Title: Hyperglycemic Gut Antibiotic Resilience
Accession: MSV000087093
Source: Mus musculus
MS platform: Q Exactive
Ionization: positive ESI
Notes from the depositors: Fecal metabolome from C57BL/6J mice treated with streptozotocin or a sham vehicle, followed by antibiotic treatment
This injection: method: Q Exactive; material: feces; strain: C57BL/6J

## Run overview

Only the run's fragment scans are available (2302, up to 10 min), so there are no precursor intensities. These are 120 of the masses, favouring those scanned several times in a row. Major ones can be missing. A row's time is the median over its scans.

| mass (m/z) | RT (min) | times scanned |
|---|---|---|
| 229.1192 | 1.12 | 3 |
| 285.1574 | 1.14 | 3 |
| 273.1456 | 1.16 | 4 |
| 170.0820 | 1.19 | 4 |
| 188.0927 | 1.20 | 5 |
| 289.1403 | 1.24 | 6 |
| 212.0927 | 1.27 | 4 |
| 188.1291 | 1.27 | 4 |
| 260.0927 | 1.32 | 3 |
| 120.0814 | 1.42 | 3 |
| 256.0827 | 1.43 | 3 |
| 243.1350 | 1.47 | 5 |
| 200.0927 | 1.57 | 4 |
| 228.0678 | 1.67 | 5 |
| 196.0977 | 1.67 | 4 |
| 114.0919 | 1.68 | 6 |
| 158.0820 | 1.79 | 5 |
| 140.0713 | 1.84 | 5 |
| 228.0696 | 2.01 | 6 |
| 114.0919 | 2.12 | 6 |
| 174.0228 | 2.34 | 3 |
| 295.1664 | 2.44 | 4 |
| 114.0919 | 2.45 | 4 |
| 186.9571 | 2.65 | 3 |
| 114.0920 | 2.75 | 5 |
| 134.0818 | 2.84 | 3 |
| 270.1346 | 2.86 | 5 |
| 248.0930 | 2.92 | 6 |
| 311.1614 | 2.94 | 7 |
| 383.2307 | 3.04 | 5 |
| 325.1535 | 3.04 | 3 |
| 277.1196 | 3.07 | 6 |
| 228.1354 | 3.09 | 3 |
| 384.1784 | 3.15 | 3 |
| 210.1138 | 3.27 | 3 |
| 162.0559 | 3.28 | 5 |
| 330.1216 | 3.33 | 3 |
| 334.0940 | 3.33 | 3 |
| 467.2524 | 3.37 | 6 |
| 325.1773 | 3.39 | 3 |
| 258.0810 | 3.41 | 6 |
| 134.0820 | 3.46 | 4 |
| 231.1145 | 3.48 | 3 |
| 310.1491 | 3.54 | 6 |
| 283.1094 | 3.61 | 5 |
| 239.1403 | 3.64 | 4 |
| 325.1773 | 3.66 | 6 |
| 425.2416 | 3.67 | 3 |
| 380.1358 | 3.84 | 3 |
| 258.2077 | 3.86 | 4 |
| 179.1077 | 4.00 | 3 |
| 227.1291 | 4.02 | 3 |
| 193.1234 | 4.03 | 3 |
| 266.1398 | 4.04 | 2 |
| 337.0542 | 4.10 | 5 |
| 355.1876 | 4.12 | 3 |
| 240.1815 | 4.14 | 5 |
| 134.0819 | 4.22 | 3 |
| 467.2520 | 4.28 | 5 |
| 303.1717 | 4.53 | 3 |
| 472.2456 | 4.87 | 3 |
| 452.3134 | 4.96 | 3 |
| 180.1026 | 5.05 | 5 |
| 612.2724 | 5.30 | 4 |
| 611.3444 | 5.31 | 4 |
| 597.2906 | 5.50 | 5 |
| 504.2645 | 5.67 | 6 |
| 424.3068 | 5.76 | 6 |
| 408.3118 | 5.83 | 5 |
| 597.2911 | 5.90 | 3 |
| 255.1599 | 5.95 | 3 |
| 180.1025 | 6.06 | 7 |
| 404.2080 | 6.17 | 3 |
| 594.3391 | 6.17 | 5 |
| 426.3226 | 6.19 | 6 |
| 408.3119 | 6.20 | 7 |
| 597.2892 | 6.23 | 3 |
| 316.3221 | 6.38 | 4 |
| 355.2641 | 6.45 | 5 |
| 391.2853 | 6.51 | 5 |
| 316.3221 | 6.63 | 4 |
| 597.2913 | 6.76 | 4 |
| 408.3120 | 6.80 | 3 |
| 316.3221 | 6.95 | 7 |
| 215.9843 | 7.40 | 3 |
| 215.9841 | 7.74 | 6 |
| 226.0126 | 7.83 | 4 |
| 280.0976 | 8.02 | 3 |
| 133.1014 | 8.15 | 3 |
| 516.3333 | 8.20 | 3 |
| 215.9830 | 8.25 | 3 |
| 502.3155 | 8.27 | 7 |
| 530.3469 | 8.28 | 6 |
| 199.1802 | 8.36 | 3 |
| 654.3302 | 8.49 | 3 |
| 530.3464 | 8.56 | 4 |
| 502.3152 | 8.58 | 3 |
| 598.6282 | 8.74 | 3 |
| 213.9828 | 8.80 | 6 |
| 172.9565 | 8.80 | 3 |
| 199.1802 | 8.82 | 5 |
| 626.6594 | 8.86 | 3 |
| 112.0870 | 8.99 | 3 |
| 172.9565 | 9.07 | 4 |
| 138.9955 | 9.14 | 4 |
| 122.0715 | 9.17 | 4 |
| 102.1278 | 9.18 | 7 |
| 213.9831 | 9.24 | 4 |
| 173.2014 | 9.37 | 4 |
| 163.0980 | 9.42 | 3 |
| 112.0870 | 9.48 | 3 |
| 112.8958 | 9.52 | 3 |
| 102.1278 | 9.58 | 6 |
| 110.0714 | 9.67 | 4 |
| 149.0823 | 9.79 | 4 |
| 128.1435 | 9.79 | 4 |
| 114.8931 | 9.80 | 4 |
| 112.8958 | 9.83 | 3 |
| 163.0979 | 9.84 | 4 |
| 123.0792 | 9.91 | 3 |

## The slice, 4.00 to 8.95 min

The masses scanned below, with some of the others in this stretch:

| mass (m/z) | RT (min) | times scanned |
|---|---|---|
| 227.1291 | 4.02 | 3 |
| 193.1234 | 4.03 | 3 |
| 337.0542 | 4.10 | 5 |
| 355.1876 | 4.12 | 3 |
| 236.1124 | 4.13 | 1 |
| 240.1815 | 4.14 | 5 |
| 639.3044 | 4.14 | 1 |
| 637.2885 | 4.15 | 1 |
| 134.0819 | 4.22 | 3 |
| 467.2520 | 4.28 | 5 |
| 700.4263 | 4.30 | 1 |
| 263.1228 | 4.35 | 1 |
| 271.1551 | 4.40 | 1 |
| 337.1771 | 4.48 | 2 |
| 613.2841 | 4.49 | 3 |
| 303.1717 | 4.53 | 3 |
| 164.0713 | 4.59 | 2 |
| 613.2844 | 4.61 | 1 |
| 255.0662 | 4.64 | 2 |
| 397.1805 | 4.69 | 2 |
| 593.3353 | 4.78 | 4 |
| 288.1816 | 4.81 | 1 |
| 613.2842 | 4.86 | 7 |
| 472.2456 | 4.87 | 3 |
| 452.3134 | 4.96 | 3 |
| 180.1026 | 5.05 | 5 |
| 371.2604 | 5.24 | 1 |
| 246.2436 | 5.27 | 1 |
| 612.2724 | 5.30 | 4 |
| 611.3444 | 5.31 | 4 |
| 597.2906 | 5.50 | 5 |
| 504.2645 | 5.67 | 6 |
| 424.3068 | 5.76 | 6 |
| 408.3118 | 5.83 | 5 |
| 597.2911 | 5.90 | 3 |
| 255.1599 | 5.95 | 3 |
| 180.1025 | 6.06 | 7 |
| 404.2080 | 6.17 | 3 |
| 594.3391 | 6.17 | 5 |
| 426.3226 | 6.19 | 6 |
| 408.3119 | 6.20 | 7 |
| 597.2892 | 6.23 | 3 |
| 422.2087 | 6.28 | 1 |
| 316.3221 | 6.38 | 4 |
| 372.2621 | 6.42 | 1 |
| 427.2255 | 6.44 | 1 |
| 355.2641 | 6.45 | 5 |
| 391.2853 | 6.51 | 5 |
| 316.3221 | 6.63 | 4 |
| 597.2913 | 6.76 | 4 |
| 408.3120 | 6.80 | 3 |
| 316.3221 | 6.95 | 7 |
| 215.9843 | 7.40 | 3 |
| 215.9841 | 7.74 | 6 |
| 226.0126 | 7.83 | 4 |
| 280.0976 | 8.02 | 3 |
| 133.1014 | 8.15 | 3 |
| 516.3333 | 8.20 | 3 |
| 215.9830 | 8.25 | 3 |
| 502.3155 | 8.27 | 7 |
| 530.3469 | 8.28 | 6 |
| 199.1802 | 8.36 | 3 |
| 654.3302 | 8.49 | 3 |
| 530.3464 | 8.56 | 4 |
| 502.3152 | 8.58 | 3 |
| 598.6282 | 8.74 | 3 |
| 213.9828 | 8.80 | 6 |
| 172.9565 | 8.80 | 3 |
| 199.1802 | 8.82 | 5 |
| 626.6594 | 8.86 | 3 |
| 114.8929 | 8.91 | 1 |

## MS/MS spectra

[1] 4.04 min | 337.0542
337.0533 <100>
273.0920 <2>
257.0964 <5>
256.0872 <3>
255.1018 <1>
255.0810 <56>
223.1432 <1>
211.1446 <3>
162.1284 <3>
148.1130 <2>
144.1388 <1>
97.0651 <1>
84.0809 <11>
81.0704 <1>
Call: Small ions: 84.0809 C5H10N+.

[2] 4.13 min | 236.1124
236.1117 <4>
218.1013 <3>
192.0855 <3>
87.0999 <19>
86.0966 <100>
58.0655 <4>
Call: Composition C9H18NO6+; not identified further. May be an in-source fragment. Confidence 0.95.
Assigned peaks: 58.0655 C3H8N+ | 86.0966 C5H12N+ | 236.1117 precursor

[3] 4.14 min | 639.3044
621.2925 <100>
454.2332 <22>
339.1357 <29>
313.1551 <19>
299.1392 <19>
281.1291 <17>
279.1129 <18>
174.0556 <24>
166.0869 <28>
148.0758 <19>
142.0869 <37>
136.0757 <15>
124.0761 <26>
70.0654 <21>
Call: Likely formula C33H42N4O9 ([M+H]+, ion C33H43N4O9+). Confidence 0.98. Class: Tetrapyrroles and derivatives.
Assigned peaks: 70.0654 C4H8N+ | 124.0761 C7H10NO+ | 136.0757 C8H10NO+ | 142.0869 C7H12NO2+ | 148.0758 C9H10NO+ | 166.0869 C9H12NO2+ | 174.0556 C10H8NO2+ | 279.1129 C17H15N2O2+ | 281.1291 C17H17N2O2+ | 299.1392 C17H19N2O3+ | 313.1551 C18H21N2O3+ | 339.1357 C19H19N2O4+ | 454.2332 C25H32N3O5+ | 621.2925 C33H41N4O8+ (H2O lost)

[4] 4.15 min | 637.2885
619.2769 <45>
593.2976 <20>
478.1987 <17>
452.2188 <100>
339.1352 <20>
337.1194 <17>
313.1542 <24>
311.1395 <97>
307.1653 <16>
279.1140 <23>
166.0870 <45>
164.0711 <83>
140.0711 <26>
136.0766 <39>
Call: Likely formula C33H40N4O9 ([M+H]+, ion C33H41N4O9+). Confidence 0.93. Class: Tetrapyrroles and derivatives.
Assigned peaks: 136.0766 C8H10NO+ | 140.0711 C7H10NO2+ | 164.0711 C9H10NO2+ | 166.0870 C9H12NO2+ | 279.1140 C17H15N2O2+ | 307.1653 C16H23N2O4+ | 311.1395 C18H19N2O3+ | 313.1542 C18H21N2O3+ | 337.1194 C19H17N2O4+ | 339.1352 C19H19N2O4+ | 452.2188 C25H30N3O5+ | 478.1987 C26H28N3O6+ | 593.2976 C32H41N4O7+ (CO2 lost) | 619.2769 C33H39N4O8+ (H2O lost)
Structure candidates for C33H40N4O9 [M+H]+, most likely first: 6% CC1=C(CCC(=O)O)C(=Cc2[nH]c(CC3NC(=O)C(C(O)CO)=C3C)c(C)c2CCC(=O)O)N=C1C=C1NC(=O)C(C)=C1CCO (in silico) | 5% Cc1c(C=O)[nH]c(Cc2[nH]c3c(c2C)C(=O)C(C(=O)O)C3c2[nH]c(CC3NC(=O)C(CO)C3C)c(C)c2CCC(=O)O)c1CCO (in silico) | 89% none of these

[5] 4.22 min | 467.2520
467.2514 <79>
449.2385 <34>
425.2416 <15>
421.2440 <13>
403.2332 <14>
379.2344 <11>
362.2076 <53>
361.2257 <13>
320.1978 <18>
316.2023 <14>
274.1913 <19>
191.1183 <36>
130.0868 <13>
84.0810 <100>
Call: Likely formula C22H34N4O7 ([M+H]+, ion C22H35N4O7+). Confidence 0.95. Class: Carboxylic acids and derivatives.
Assigned peaks: 84.0810 C5H10N+ | 130.0868 C6H12NO2+ | 191.1183 C11H15N2O+ | 274.1913 C16H24N3O+ | 316.2023 C18H26N3O2+ | 320.1978 C17H26N3O3+ | 362.2076 C19H28N3O4+ | 379.2344 C19H31N4O4+ (C3H4O3 lost) | 403.2332 C21H31N4O4+ (CH2O2 + H2O lost) | 421.2440 C21H33N4O5+ (CH2O2 lost) | 425.2416 C20H33N4O6+ (C2H2O lost) | 449.2385 C22H33N4O6+ (H2O lost) | 467.2514 precursor

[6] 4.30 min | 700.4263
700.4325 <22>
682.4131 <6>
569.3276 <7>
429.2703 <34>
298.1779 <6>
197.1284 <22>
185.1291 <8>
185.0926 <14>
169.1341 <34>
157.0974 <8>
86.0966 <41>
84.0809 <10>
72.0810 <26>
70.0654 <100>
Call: Likely formula C32H57N7O10 ([M+H]+, ion C32H58N7O10+). Confidence 0.98.
Assigned peaks: 70.0654 C4H8N+ | 72.0810 C4H10N+ | 84.0809 C5H10N+ | 86.0966 C5H12N+ | 157.0974 C7H13N2O2+ | 169.1341 C9H17N2O+ | 185.0926 C8H13N2O3+ | 185.1291 C9H17N2O2+ | 197.1284 C10H17N2O2+ | 569.3276 C26H45N6O8+ | 682.4131 C32H56N7O9+ (H2O lost) | 700.4325 precursor

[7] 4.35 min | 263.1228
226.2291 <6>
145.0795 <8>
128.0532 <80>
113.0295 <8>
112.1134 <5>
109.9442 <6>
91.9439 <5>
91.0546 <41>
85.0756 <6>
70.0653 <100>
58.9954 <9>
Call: Likely formula C14H18N2OS ([M+H]+, ion C14H19N2OS+). Confidence 0.88. Class: Benzene and substituted derivatives.
Assigned peaks: 58.9954 C2H3S+ | 70.0653 C4H8N+ | 85.0756 C4H9N2+ | 91.0546 C7H7+ | 128.0532 C6H10NS+ | 145.0795 C6H13N2S+
Structure candidates for C14H18N2OS [M+H]+, most likely first: 6% 2-phenyl-N-(piperidine-1-carbothioyl)acetamide, O=C(Cc1ccccc1)NC(=S)N1CCCCC1 | 4% CC(C)C1=NC(NC(=O)Cc2ccccc2)CS1 (in silico) | 90% none of these

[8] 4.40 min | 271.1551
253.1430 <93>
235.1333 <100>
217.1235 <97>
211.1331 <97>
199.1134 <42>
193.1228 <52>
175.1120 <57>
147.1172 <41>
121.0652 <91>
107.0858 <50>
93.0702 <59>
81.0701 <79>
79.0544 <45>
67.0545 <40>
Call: Precursor loses 2 H2O to 235.1333, 3 H2O to 217.1235, C2H4O2 to 211.1331. Small ions: 147.1172 C11H15+, 107.0858 C8H11+, 93.0702 C7H9+, 81.0701 C6H9+, 79.0544 C6H7+, 67.0545 C5H7+.

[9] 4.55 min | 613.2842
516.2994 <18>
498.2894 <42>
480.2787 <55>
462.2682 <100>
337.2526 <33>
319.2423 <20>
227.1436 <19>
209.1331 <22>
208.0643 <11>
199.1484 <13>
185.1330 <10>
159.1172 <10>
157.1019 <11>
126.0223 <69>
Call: Tentatively 3-Sulfocholyltaurine, CC(CCC(=O)NCCS(=O)(=O)O)C1CCC2C3C(O)CC4CC(OS(=O)(=O)O)CCC4(C)C3CC(O)C12C or a related isomer (C26H45NO10S2, [M+NH4]+). Confidence 0.52. Class: Steroids and steroid derivatives.
Assigned peaks: 126.0223 C2H8NO3S+ | 157.1019 C12H13+ | 159.1172 C12H15+ | 185.1330 C14H17+ | 199.1484 C15H19+ | 208.0643 C7H14NO4S+ | 227.1436 C16H19O+ | 516.2994 C26H46NO7S+ (H3NO3S lost)
Structure candidates for C26H45NO10S2 [M+NH4]+, most likely first: 26% 3-Sulfocholyltaurine, CC(CCC(=O)NCCS(=O)(=O)O)C1CCC2C3C(O)CC4CC(OS(=O)(=O)O)CCC4(C)C3CC(O)C12C | 16% CC(CCC(=O)NCCS(=O)(=O)O)C1CCC2C3C(OS(=O)(=O)O)CC4CC(O)CCC4(C)C3CC(O)C12C | 58% none of these

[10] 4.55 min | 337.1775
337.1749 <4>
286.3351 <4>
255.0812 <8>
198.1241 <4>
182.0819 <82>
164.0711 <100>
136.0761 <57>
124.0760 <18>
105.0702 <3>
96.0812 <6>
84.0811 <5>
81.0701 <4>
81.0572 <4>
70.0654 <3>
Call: Best ion formula, uncertain: C17H25N2O5+. This ion alone may not settle the call. Confidence 0.52.
Assigned peaks: 81.0701 C6H9+ | 84.0811 C5H10N+ | 96.0812 C6H10N+ | 124.0760 C7H10NO+ | 136.0761 C8H10NO+ | 164.0711 C9H10NO2+ | 182.0819 C9H12NO3+ | 337.1749 precursor

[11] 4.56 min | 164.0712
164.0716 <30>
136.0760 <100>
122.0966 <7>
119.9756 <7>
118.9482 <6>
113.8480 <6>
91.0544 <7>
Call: Composition C9H10NO2+; not identified further. Confidence 1.00.
Assigned peaks: 91.0544 C7H7+ (C2H3NO2 lost) | 136.0760 C8H10NO+ (CO lost) | 164.0716 precursor
Structure candidates for C9H11NO3 [M+H-H2O]+, most likely first: 30% Tyrosine, NC(Cc1ccc(O)cc1)C(=O)O | 70% none of these

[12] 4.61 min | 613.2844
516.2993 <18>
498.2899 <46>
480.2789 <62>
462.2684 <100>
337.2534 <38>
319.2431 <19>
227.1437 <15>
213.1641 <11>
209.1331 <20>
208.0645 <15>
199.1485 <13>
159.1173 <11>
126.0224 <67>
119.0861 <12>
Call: Tentatively 3-Sulfocholyltaurine, CC(CCC(=O)NCCS(=O)(=O)O)C1CCC2C3C(O)CC4CC(OS(=O)(=O)O)CCC4(C)C3CC(O)C12C or a related isomer (C26H45NO10S2, [M+NH4]+). Confidence 0.52. Class: Steroids and steroid derivatives.
Assigned peaks: 119.0861 C9H11+ | 126.0224 C2H8NO3S+ | 159.1173 C12H15+ | 199.1485 C15H19+ | 208.0645 C7H14NO4S+ | 213.1641 C16H21+ | 227.1437 C16H19O+ | 462.2684 C22H40NO9+ | 480.2789 C22H42NO10+ | 516.2993 C26H46NO7S+ (H3NO3S lost)
Structure candidates for C26H45NO10S2 [M+NH4]+, most likely first: 26% 3-Sulfocholyltaurine, CC(CCC(=O)NCCS(=O)(=O)O)C1CCC2C3C(O)CC4CC(OS(=O)(=O)O)CCC4(C)C3CC(O)C12C | 16% CC(CCC(=O)NCCS(=O)(=O)O)C1CCC2C3C(OS(=O)(=O)O)CC4CC(O)CCC4(C)C3CC(O)C12C | 58% none of these

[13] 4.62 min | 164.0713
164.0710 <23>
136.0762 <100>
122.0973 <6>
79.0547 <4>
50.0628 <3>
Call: Likely formula C9H9NO2 ([M+H]+, ion C9H10NO2+). Confidence 0.89.
Assigned peaks: 79.0547 C6H7+ (C3H3NO2 lost) | 136.0762 C8H10NO+ (CO lost) | 164.0710 precursor
Structure candidates for C9H9NO2 [M+H]+, most likely first: 14% 7-amino-2,3-dihydro-1-benzofuran-4-carbaldehyde, Nc1ccc(C=O)c2c1OCC2 | 5% 3,5-dimethylpyridine-2,4-dicarbaldehyde, Cc1cnc(C=O)c(C)c1C=O | 4% 5,6-dimethylpyridine-2,3-dicarbaldehyde, Cc1cc(C=O)c(C=O)nc1C | 77% none of these

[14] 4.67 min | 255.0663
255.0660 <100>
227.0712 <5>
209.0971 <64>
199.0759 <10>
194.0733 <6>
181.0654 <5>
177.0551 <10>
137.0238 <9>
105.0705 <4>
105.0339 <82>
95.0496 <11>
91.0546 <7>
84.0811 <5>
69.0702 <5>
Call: Tentatively Hispidol, O=C1C(=Cc2ccc(O)cc2)Oc2cc(O)ccc21 or a related isomer (C15H10O4, [M+H]+). Confidence 0.52.
Assigned peaks: 91.0546 C7H7+ | 105.0339 C7H5O+ | 137.0238 C7H5O3+ | 181.0654 C13H9O+ (C2H2O3 lost) | 199.0759 C13H11O2+ (C2O2 lost) | 227.0712 C14H11O3+ (CO lost) | 255.0660 precursor
Structure candidates for C15H10O4 [M+H]+, most likely first: 17% Hispidol, O=C1C(=Cc2ccc(O)cc2)Oc2cc(O)ccc21 | 5% Daidzein, O=c1c(-c2ccc(O)cc2)coc2cc(O)ccc12 | 78% none of these

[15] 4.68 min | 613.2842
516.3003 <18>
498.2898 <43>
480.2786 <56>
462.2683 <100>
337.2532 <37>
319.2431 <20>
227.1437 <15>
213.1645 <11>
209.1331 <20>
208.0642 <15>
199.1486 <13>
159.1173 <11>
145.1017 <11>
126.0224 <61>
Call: Tentatively 3-Sulfocholyltaurine, CC(CCC(=O)NCCS(=O)(=O)O)C1CCC2C3C(O)CC4CC(OS(=O)(=O)O)CCC4(C)C3CC(O)C12C or a related isomer (C26H45NO10S2, [M+NH4]+). Confidence 0.52. Class: Steroids and steroid derivatives.
Assigned peaks: 126.0224 C2H8NO3S+ | 145.1017 C11H13+ | 159.1173 C12H15+ | 199.1486 C15H19+ | 208.0642 C7H14NO4S+ | 213.1645 C16H21+ | 227.1437 C16H19O+ | 462.2683 C22H40NO9+ | 516.3003 C26H46NO7S+ (H3NO3S lost)
Structure candidates for C26H45NO10S2 [M+NH4]+, most likely first: 26% 3-Sulfocholyltaurine, CC(CCC(=O)NCCS(=O)(=O)O)C1CCC2C3C(O)CC4CC(OS(=O)(=O)O)CCC4(C)C3CC(O)C12C | 16% CC(CCC(=O)NCCS(=O)(=O)O)C1CCC2C3C(OS(=O)(=O)O)CC4CC(O)CCC4(C)C3CC(O)C12C | 58% none of these

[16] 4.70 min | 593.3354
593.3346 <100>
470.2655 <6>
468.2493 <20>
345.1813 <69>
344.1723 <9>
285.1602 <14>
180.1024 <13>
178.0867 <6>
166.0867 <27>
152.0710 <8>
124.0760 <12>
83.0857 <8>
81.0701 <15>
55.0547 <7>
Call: Tentatively Urobilinogen, CCC1=C(C)C(Cc2[nH]c(Cc3[nH]c(CC4NC(=O)C(C)=C4CC)c(C)c3CCC(=O)O)c(CCC(=O)O)c2C)NC1=O (C33H44N4O6, [M+H]+). Confidence 0.52. Class: Tetrapyrroles and derivatives.
Assigned peaks: 55.0547 C4H7+ | 81.0701 C6H9+ | 83.0857 C6H11+ | 124.0760 C7H10NO+ | 152.0710 C8H10NO2+ | 166.0867 C9H12NO2+ | 178.0867 C10H12NO2+ | 180.1024 C10H14NO2+ | 285.1602 C17H21N2O2+ | 344.1723 C19H24N2O4+• | 345.1813 C19H25N2O4+ | 468.2493 C26H34N3O5+ | 470.2655 C26H36N3O5+ | 593.3346 precursor
Structure candidates for C33H44N4O6 [M+H]+, most likely first: 52% Urobilinogen, CCC1=C(C)C(Cc2[nH]c(Cc3[nH]c(CC4NC(=O)C(C)=C4CC)c(C)c3CCC(=O)O)c(CCC(=O)O)c2C)NC1=O | 4% CCC1=C(C)C(Cc2[nH]c(Cc3[nH]c(CC4NC(=O)C(CC)=C4C)c(C)c3CCC(=O)O)c(CCC(=O)O)c2C)NC1=O | 44% none of these

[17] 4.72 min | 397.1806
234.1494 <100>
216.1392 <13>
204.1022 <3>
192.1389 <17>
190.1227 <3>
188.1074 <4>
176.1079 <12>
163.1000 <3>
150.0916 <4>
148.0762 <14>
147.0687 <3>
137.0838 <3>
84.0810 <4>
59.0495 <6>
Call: Best ion formula, uncertain: C19H29N2O5S+. Confidence 0.56.
Assigned peaks: 59.0495 C3H7O+ | 148.0762 C9H10NO+ | 176.1079 C11H14NO+ | 192.1389 C12H18NO+ | 216.1392 C14H18NO+ | 234.1494 C14H20NO2+

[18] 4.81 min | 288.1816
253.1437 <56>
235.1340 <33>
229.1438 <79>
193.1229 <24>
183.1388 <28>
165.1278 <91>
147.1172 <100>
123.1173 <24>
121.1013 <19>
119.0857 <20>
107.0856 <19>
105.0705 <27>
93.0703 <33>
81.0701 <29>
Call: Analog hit: a known compound | NC(CCCCCC(=O)O)CCCCC(=O)O | [M+H]+ | delta +42.0106 | +C2H2O. (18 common, 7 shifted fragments) Formula C14H25NO5, [M+H]+. The scaffold is a hypothesis.
Assigned peaks: 81.0701 C6H9+ | 93.0703 C7H9+ | 105.0705 C8H9+ | 107.0856 C8H11+ | 119.0857 C9H11+ | 121.1013 C9H13+ | 123.1173 C9H15+ | 147.1172 C11H15+ | 165.1278 C11H17O+ | 193.1229 C12H17O2+ | 229.1438 C12H21O4+ (C2H5NO lost) | 235.1340 C14H19O3+ (2 H2O + NH3 lost) | 253.1437 C14H21O4+ (H2O + NH3 lost)

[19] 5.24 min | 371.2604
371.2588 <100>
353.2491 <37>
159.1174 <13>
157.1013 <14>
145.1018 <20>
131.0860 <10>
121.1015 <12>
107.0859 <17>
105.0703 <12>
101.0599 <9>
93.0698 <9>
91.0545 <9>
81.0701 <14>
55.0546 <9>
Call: Level 3: related to the [M+H-H2O]+ ion of Gitoxigenin, CC12CCC(O)CC1CCC1C2CCC2(C)C(C3=CC(=O)OC3)C(O)CC12O, with +CH2 -O (-1.9793 Da). 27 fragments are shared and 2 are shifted. Ion formula C24H35O3+. The formula is firmer than the structure.
Assigned peaks: 81.0701 C6H9+ | 91.0545 C7H7+ | 93.0698 C7H9+ | 105.0703 C8H9+ | 107.0859 C8H11+ | 121.1015 C9H13+ | 131.0860 C10H11+ | 145.1018 C11H13+ | 157.1013 C12H13+ | 159.1174 C12H15+ | 353.2491 C24H33O2+ (H2O lost) | 371.2588 precursor

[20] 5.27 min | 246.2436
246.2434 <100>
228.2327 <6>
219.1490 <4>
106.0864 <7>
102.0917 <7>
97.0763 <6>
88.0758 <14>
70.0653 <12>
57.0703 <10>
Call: Composition C14H32NO2+; not identified further. Confidence 1.00.
Assigned peaks: 57.0703 C4H9+ | 228.2327 C14H30NO+ (H2O lost) | 246.2434 precursor

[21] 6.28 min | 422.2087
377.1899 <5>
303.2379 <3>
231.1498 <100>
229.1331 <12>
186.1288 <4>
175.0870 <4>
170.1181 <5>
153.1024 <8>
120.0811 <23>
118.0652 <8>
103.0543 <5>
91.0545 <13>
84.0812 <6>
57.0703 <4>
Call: Best ion formula, uncertain: C24H28N3O4+. Confidence 0.66.
Assigned peaks: 84.0812 C5H10N+ | 91.0545 C7H7+ | 103.0543 C8H7+ | 118.0652 C8H8N+ | 120.0811 C8H10N+ | 153.1024 C8H13N2O+ | 170.1181 C9H16NO2+ | 175.0870 C10H11N2O+ | 186.1288 C13H16N+ | 229.1331 C14H17N2O+ | 231.1498 C14H19N2O+

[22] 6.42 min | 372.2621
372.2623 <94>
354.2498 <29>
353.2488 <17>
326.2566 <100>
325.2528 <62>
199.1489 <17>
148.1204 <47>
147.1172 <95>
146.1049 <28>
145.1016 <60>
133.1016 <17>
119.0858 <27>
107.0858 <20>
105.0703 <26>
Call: Composition C24H35O3+; not identified further. Confidence 0.98. Class: Steroids and steroid derivatives. The selected precursor is its M+1 isotope peak.

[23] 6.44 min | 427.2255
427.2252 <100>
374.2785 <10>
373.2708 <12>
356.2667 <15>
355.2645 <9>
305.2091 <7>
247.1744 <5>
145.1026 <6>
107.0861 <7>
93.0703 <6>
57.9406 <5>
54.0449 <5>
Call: Composition C24H36KO4+; not identified further. This ion alone may not settle the call.

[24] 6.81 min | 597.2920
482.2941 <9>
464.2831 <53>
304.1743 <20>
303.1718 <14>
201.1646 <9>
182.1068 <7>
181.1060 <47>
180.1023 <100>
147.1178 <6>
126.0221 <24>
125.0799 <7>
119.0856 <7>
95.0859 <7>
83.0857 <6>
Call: [M+NH4]+ of C26H45NO9S2; probably Taurochenodeoxycholic acid 3-sulfate, CC(CCC(=O)NCCS(=O)(=O)O)C1CCC2C3C(O)CC4CC(OS(=O)(=O)O)CCC4(C)C3CCC12C or a near isomer. Confidence 0.75.
Assigned peaks: 83.0857 C6H11+ | 95.0859 C7H11+ | 119.0856 C9H11+ | 126.0221 C2H8NO3S+ | 147.1178 C11H15+ | 180.1023 C10H14NO2+ | 201.1646 C15H21+ | 303.1718 C17H23N2O3+ | 304.1743 C18H26NOS+
Structure candidates for C26H45NO9S2 [M+NH4]+, most likely first: 42% Taurochenodeoxycholic acid 3-sulfate, CC(CCC(=O)NCCS(=O)(=O)O)C1CCC2C3C(O)CC4CC(OS(=O)(=O)O)CCC4(C)C3CCC12C | 8% Taurochenodeoxycholic acid 7-sulfate, CC(CCC(=O)NCCS(=O)(=O)O)C1CCC2C3C(OS(=O)(=O)O)CC4CC(O)CCC4(C)C3CCC12C | 7% taurodeoxycholic acid 3-sulfate, CC(CCC(=O)NCCS(=O)(=O)O)C1CCC2C3CCC4CC(OS(=O)(=O)O)CCC4(C)C3CC(O)C12C | 43% none of these

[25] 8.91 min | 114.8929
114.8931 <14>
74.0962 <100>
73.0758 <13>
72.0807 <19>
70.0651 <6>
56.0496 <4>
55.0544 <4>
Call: Unknown.

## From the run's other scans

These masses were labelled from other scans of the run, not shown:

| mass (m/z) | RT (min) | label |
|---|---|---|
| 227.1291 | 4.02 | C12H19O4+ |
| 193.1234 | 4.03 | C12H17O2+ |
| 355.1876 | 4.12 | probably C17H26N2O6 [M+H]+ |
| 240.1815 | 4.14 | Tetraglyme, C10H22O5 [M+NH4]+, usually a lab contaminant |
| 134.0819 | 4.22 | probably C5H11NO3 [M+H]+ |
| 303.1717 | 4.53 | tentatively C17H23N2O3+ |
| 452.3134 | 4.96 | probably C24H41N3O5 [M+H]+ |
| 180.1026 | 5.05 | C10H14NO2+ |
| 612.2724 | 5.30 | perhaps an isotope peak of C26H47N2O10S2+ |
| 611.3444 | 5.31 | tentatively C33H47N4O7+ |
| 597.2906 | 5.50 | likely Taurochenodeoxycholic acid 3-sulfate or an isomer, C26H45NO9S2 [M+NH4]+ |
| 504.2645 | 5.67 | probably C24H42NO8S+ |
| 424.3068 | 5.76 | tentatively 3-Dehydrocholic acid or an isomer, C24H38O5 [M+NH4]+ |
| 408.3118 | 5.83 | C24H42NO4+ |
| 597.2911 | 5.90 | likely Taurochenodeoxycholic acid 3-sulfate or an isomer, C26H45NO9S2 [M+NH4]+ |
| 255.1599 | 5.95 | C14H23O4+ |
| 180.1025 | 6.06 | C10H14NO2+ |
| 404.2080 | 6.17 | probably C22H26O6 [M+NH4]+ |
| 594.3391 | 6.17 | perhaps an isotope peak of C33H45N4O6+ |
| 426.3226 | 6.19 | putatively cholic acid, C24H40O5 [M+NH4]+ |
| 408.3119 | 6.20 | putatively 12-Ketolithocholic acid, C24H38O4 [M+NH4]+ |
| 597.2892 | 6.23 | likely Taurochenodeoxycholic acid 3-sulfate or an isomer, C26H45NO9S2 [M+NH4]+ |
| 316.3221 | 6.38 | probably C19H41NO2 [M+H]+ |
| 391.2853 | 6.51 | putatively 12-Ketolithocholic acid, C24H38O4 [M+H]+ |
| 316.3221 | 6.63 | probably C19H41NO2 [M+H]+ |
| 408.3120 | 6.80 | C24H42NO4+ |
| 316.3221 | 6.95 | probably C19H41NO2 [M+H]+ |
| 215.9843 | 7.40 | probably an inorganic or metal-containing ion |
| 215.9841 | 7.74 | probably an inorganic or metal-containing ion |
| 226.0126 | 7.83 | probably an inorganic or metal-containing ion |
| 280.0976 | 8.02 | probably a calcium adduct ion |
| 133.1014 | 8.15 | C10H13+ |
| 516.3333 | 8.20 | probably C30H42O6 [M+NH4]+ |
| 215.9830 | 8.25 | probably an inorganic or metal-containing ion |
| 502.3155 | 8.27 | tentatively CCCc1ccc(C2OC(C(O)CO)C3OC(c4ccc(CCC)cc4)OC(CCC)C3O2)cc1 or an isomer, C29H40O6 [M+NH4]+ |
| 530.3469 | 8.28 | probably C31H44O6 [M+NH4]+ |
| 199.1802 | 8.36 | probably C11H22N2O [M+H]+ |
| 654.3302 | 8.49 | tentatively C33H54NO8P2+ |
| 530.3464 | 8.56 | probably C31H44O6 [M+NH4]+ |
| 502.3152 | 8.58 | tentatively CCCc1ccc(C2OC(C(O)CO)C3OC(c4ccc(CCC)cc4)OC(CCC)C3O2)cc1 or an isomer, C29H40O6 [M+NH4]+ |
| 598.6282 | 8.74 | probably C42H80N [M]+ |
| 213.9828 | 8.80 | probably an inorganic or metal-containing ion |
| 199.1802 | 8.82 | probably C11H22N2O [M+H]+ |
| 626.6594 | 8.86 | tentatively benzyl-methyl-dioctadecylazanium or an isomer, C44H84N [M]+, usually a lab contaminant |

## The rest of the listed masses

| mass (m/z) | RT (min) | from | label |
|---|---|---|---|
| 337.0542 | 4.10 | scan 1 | unassigned |
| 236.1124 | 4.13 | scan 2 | probably C9H18NO6+ |
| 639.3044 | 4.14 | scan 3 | probably C33H42N4O9 [M+H]+ |
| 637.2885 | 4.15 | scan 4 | probably C33H40N4O9 [M+H]+ |
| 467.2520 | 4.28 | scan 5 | probably C22H34N4O7 [M+H]+ |
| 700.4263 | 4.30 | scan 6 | probably C32H57N7O10 [M+H]+ |
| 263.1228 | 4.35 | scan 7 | probably C14H18N2OS [M+H]+ |
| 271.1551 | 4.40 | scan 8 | unassigned |
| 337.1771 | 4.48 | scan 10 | tentatively C17H25N2O5+ |
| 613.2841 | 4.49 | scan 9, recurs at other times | tentatively 3-Sulfocholyltaurine or an isomer, C26H45NO10S2 [M+NH4]+ (perhaps background, or a peak's tail) |
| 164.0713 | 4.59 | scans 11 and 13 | probably C9H9NO2 [M+H]+ |
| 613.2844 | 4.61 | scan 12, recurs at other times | tentatively 3-Sulfocholyltaurine or an isomer, C26H45NO10S2 [M+NH4]+ (perhaps background, or a peak's tail) |
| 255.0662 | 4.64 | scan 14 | tentatively Hispidol or an isomer, C15H10O4 [M+H]+ |
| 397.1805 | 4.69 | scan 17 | tentatively C19H29N2O5S+ |
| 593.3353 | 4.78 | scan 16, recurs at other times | tentatively Urobilinogen, C33H44N4O6 [M+H]+ (perhaps background, or a peak's tail) |
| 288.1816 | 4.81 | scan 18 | probably C14H25NO5 [M+H]+ |
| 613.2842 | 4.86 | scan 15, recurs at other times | tentatively 3-Sulfocholyltaurine or an isomer, C26H45NO10S2 [M+NH4]+ (perhaps background, or a peak's tail) |
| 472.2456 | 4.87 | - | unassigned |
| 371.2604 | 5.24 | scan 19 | C24H35O3+ |
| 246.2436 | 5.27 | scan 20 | C14H32NO2+ |
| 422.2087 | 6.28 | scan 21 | tentatively C24H28N3O4+ |
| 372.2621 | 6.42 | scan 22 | perhaps an isotope peak of C24H35O3+ |
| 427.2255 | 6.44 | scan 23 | probably C24H36KO4+ |
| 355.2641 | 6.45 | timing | probably [M+H-2H2O]+ of the molecule that gives 391.2853 (putatively 12-Ketolithocholic acid) |
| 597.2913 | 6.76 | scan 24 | likely Taurochenodeoxycholic acid 3-sulfate or an isomer, C26H45NO9S2 [M+NH4]+ |
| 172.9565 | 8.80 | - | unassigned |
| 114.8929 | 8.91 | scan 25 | unassigned |

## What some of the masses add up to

- At 6.51 min, 2 masses probably come from one molecule, putatively 12-Ketolithocholic acid (C24H38O4): 391.2853 [M+H]+ and 355.2641 [M+H-2H2O]+.